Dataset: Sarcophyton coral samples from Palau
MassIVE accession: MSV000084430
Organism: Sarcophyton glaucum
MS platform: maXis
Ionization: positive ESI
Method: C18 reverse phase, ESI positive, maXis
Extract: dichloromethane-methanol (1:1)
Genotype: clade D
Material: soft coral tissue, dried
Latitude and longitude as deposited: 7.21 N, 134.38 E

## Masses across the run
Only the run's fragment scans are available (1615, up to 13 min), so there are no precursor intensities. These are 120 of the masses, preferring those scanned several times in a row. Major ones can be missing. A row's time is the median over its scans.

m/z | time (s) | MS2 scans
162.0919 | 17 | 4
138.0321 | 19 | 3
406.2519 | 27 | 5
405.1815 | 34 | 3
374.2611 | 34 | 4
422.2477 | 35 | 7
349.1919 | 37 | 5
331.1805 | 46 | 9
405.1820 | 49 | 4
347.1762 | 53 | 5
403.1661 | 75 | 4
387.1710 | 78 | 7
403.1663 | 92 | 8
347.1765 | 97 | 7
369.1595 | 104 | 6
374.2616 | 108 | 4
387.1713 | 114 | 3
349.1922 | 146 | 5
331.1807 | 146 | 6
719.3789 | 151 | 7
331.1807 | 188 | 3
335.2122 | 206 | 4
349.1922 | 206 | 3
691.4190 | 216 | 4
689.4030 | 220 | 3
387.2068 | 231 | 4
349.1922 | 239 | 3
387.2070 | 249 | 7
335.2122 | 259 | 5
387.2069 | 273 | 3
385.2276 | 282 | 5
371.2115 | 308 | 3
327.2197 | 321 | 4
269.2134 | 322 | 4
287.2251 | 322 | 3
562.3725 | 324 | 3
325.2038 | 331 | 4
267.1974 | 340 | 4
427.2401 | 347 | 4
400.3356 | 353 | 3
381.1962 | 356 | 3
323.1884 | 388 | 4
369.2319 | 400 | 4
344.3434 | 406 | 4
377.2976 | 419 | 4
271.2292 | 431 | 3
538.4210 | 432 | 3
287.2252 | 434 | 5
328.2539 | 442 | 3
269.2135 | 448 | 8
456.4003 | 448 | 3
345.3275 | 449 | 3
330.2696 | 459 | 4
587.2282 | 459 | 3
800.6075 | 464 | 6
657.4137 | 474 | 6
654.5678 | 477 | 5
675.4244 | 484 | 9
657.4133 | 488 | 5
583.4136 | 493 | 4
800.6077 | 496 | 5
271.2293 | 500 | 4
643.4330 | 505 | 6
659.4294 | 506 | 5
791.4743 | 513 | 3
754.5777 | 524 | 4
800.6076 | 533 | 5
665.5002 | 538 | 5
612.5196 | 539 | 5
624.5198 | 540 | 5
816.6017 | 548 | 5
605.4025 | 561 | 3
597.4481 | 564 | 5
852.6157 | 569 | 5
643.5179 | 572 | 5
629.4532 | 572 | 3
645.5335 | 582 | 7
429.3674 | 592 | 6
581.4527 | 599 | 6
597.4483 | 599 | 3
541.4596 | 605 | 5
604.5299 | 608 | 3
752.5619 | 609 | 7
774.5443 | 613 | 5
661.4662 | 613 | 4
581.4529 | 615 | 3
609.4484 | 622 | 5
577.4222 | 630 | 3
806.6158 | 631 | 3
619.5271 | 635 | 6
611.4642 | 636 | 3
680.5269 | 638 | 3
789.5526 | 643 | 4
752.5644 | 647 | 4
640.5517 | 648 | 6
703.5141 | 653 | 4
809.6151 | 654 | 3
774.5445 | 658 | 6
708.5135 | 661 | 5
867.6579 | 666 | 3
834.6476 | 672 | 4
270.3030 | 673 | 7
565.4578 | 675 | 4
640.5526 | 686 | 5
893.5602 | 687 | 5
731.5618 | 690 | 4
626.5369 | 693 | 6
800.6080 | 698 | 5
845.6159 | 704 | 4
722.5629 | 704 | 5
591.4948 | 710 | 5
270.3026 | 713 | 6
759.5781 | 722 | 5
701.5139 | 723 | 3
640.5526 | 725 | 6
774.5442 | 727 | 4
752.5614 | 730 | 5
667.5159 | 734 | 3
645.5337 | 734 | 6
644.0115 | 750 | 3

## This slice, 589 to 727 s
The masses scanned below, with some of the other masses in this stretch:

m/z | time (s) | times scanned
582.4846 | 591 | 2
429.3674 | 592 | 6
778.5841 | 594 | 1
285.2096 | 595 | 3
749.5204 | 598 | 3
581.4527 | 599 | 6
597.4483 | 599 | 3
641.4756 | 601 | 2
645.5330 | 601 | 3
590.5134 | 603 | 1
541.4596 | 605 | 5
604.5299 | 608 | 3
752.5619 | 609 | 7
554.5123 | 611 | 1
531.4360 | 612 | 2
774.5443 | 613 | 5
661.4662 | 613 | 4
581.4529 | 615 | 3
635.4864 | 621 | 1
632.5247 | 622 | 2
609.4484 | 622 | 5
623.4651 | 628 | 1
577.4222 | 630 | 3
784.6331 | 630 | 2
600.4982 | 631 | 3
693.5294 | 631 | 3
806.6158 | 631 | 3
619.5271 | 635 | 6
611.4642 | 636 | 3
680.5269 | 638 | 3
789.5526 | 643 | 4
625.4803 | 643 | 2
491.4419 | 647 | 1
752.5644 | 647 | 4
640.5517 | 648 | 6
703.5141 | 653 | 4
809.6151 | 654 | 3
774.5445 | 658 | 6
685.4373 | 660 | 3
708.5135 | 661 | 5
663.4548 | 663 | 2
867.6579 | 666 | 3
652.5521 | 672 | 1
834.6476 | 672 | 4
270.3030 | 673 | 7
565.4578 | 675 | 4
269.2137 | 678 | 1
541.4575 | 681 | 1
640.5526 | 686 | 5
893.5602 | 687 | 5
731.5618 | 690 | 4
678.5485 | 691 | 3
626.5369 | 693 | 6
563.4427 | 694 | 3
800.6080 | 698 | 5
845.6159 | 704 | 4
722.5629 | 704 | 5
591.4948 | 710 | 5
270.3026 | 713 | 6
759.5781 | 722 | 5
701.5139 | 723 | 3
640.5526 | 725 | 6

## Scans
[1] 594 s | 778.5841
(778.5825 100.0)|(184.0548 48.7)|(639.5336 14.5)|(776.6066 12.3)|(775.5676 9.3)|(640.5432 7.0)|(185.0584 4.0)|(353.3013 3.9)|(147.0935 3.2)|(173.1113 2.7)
Tentative composition C43H81NNaO9+. Another ion of the same compound would help confirm this.

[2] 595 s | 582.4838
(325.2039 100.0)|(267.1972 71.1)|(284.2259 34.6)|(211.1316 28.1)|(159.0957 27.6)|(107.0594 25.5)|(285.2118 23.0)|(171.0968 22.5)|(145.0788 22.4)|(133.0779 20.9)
Not annotated.

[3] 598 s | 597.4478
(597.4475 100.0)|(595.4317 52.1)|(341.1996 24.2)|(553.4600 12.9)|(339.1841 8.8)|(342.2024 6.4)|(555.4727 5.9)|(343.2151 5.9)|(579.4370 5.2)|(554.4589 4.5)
Ranked ion formulas (unconfirmed): C33H61N2O7+ 0.74. Top candidate: [M+H]+ of C33H60N2O7. Neutral losses: H2O to 579.4370.

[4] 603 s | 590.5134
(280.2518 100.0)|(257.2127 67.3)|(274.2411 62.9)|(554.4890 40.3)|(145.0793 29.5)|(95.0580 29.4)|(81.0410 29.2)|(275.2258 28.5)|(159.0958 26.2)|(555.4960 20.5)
Not annotated.

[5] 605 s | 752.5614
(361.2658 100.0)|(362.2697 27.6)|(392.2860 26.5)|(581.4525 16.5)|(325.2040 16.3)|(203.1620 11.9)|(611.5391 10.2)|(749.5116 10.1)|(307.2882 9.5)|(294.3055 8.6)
Tentatively the lipid PE O-38:5 (C43H78NO7P, [M+H]+). This scan alone may not settle the call.
Peak formulas, by exact mass: 325.2040 = C21H27NO2+•; 581.4525 = C31H66O7P+; 611.5391 = C41H71O3+

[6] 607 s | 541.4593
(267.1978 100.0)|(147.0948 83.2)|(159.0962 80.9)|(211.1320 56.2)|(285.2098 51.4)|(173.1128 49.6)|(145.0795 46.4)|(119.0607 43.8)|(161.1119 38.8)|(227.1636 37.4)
Small ions: 119.0607 C7H7N2+.

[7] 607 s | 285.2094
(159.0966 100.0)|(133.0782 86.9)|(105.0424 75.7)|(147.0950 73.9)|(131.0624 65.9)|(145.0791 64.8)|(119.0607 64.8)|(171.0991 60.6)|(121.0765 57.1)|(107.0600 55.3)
Small ions: 119.0607 C7H7N2+.

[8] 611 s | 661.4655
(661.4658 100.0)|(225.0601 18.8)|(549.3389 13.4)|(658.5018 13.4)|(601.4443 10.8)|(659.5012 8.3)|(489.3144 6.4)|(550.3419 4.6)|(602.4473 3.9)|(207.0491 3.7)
Tentative composition C37H66NaO8+.

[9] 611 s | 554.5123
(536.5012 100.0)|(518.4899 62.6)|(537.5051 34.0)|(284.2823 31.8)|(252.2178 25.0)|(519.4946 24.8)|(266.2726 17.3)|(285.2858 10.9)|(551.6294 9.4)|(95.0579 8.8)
Neutral losses: H2O to 536.5012, 2 H2O to 518.4899.

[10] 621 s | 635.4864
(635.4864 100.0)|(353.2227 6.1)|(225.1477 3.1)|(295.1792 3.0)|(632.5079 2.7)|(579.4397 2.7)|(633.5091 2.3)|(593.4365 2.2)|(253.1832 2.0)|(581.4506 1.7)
Unknown.

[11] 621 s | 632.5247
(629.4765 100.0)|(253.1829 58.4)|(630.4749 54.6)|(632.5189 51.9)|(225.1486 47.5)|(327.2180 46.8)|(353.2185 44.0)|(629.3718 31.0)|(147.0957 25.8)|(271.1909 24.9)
Tentative composition C37H71NNaO5+. This spectrum alone may not be enough to confirm it.

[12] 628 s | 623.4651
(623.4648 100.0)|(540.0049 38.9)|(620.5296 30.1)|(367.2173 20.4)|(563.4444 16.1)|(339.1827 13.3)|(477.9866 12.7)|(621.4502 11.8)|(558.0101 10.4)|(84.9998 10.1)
Neutral losses: C2H4O2 to 563.4444.

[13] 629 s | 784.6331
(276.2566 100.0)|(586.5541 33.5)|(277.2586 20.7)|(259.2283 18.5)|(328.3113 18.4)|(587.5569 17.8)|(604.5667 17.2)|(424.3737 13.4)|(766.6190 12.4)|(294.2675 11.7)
Neutral losses: H2O to 766.6190, C6H12O6 to 604.5667.

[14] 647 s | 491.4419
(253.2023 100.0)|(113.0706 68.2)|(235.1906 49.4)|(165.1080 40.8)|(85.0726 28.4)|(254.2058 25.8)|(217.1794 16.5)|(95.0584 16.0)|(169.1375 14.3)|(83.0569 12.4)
Small ions: 113.0706 C5H9N2O+.

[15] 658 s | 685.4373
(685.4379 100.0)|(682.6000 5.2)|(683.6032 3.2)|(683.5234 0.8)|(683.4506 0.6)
Composition C42H63NaO4P+; not identified further. Another ion of the same compound would help confirm this.

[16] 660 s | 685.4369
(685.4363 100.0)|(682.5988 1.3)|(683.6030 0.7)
Composition C42H63NaO4P+; not identified further. Another ion of the same compound would help confirm this.

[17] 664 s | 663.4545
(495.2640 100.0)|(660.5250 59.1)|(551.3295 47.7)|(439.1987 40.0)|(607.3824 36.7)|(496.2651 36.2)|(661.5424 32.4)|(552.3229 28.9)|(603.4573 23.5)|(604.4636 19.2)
Ion C42H64O4P+, likely [M+H]+ of C42H63O4P; structure open. Some main peaks are unassigned, so the spectrum may be mixed.

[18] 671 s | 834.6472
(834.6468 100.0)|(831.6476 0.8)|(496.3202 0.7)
Tentative composition C47H89NNaO9+. Another ion of the same compound would help confirm this.

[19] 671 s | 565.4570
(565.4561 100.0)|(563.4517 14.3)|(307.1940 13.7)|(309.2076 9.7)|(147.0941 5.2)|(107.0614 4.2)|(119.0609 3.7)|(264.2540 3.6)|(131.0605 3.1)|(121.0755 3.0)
Small ions: 119.0609 C7H7N2+.

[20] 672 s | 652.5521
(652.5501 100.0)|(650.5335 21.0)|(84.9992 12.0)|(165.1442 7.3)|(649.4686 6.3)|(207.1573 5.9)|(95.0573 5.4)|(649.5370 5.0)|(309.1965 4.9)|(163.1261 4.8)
Tentative composition C39H74NO6+.

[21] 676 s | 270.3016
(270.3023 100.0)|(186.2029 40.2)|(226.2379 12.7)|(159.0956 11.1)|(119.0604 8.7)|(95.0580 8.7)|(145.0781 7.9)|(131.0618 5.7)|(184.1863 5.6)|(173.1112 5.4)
No annotation.

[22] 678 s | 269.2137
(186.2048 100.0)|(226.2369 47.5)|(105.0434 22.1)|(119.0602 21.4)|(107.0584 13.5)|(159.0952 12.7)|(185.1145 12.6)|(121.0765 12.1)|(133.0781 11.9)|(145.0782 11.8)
No annotation.

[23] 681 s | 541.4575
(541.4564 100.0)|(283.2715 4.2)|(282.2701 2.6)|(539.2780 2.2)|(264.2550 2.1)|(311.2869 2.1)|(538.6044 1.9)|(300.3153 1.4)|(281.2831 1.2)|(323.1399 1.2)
No confident match or formula.

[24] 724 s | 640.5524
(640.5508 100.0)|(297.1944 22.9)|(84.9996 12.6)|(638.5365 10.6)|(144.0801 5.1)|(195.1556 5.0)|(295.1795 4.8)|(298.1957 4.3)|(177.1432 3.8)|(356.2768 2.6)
Unknown.

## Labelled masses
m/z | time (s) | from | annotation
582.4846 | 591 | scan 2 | no label
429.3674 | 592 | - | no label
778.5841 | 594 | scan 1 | tentatively C43H81NNaO9+
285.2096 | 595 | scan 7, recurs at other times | no label (perhaps background, or a peak's tail)
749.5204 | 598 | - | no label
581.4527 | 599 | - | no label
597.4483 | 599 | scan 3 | no label
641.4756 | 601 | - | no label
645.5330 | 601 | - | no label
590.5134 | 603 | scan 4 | no label
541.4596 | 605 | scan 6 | no label
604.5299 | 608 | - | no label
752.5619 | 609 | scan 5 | tentatively PE O-38:5, C43H78NO7P [M+H]+
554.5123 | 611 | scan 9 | no label
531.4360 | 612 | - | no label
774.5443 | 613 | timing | probably [M+Na]+ of the molecule that gives 752.5619 (tentatively PE O-38:5)
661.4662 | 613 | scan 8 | tentatively C37H66NaO8+
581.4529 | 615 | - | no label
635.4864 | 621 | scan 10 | no label
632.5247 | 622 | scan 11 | tentatively C37H71NNaO5+
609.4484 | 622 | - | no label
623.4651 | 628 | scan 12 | no label
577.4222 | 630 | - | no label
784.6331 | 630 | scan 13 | no label
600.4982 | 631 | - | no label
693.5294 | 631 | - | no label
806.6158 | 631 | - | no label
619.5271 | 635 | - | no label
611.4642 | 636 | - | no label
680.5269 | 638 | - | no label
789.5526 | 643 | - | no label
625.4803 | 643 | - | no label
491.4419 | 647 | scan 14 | no label
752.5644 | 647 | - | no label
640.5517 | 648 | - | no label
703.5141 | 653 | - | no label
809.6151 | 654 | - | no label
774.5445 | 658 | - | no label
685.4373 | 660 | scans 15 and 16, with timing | probably [M+Na]+ of the molecule that gives 663.4548 (C42H63O4P)
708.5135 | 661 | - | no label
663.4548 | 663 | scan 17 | probably C42H63O4P [M+H]+ (the spectrum may be mixed)
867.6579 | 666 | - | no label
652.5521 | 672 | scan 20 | tentatively C39H74NO6+
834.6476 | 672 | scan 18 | tentatively C47H89NNaO9+
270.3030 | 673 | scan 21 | no label
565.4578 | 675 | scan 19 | no label
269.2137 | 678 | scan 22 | no label
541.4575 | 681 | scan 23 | no label
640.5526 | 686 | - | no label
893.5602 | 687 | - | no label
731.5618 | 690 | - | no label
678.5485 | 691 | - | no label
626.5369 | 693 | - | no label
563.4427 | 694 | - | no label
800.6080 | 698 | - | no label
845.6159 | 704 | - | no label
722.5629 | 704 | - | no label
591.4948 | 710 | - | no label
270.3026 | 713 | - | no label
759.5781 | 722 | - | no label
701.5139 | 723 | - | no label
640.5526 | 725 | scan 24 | no label

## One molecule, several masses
- At 609 s, 2 masses probably come from one molecule, tentatively PE O-38:5 (C43H78NO7P): 752.5619 [M+H]+ and 774.5443 [M+Na]+.
- At 663 s, 2 masses probably come from one molecule, C42H63O4P: 663.4548 [M+H]+ and 685.4373 [M+Na]+.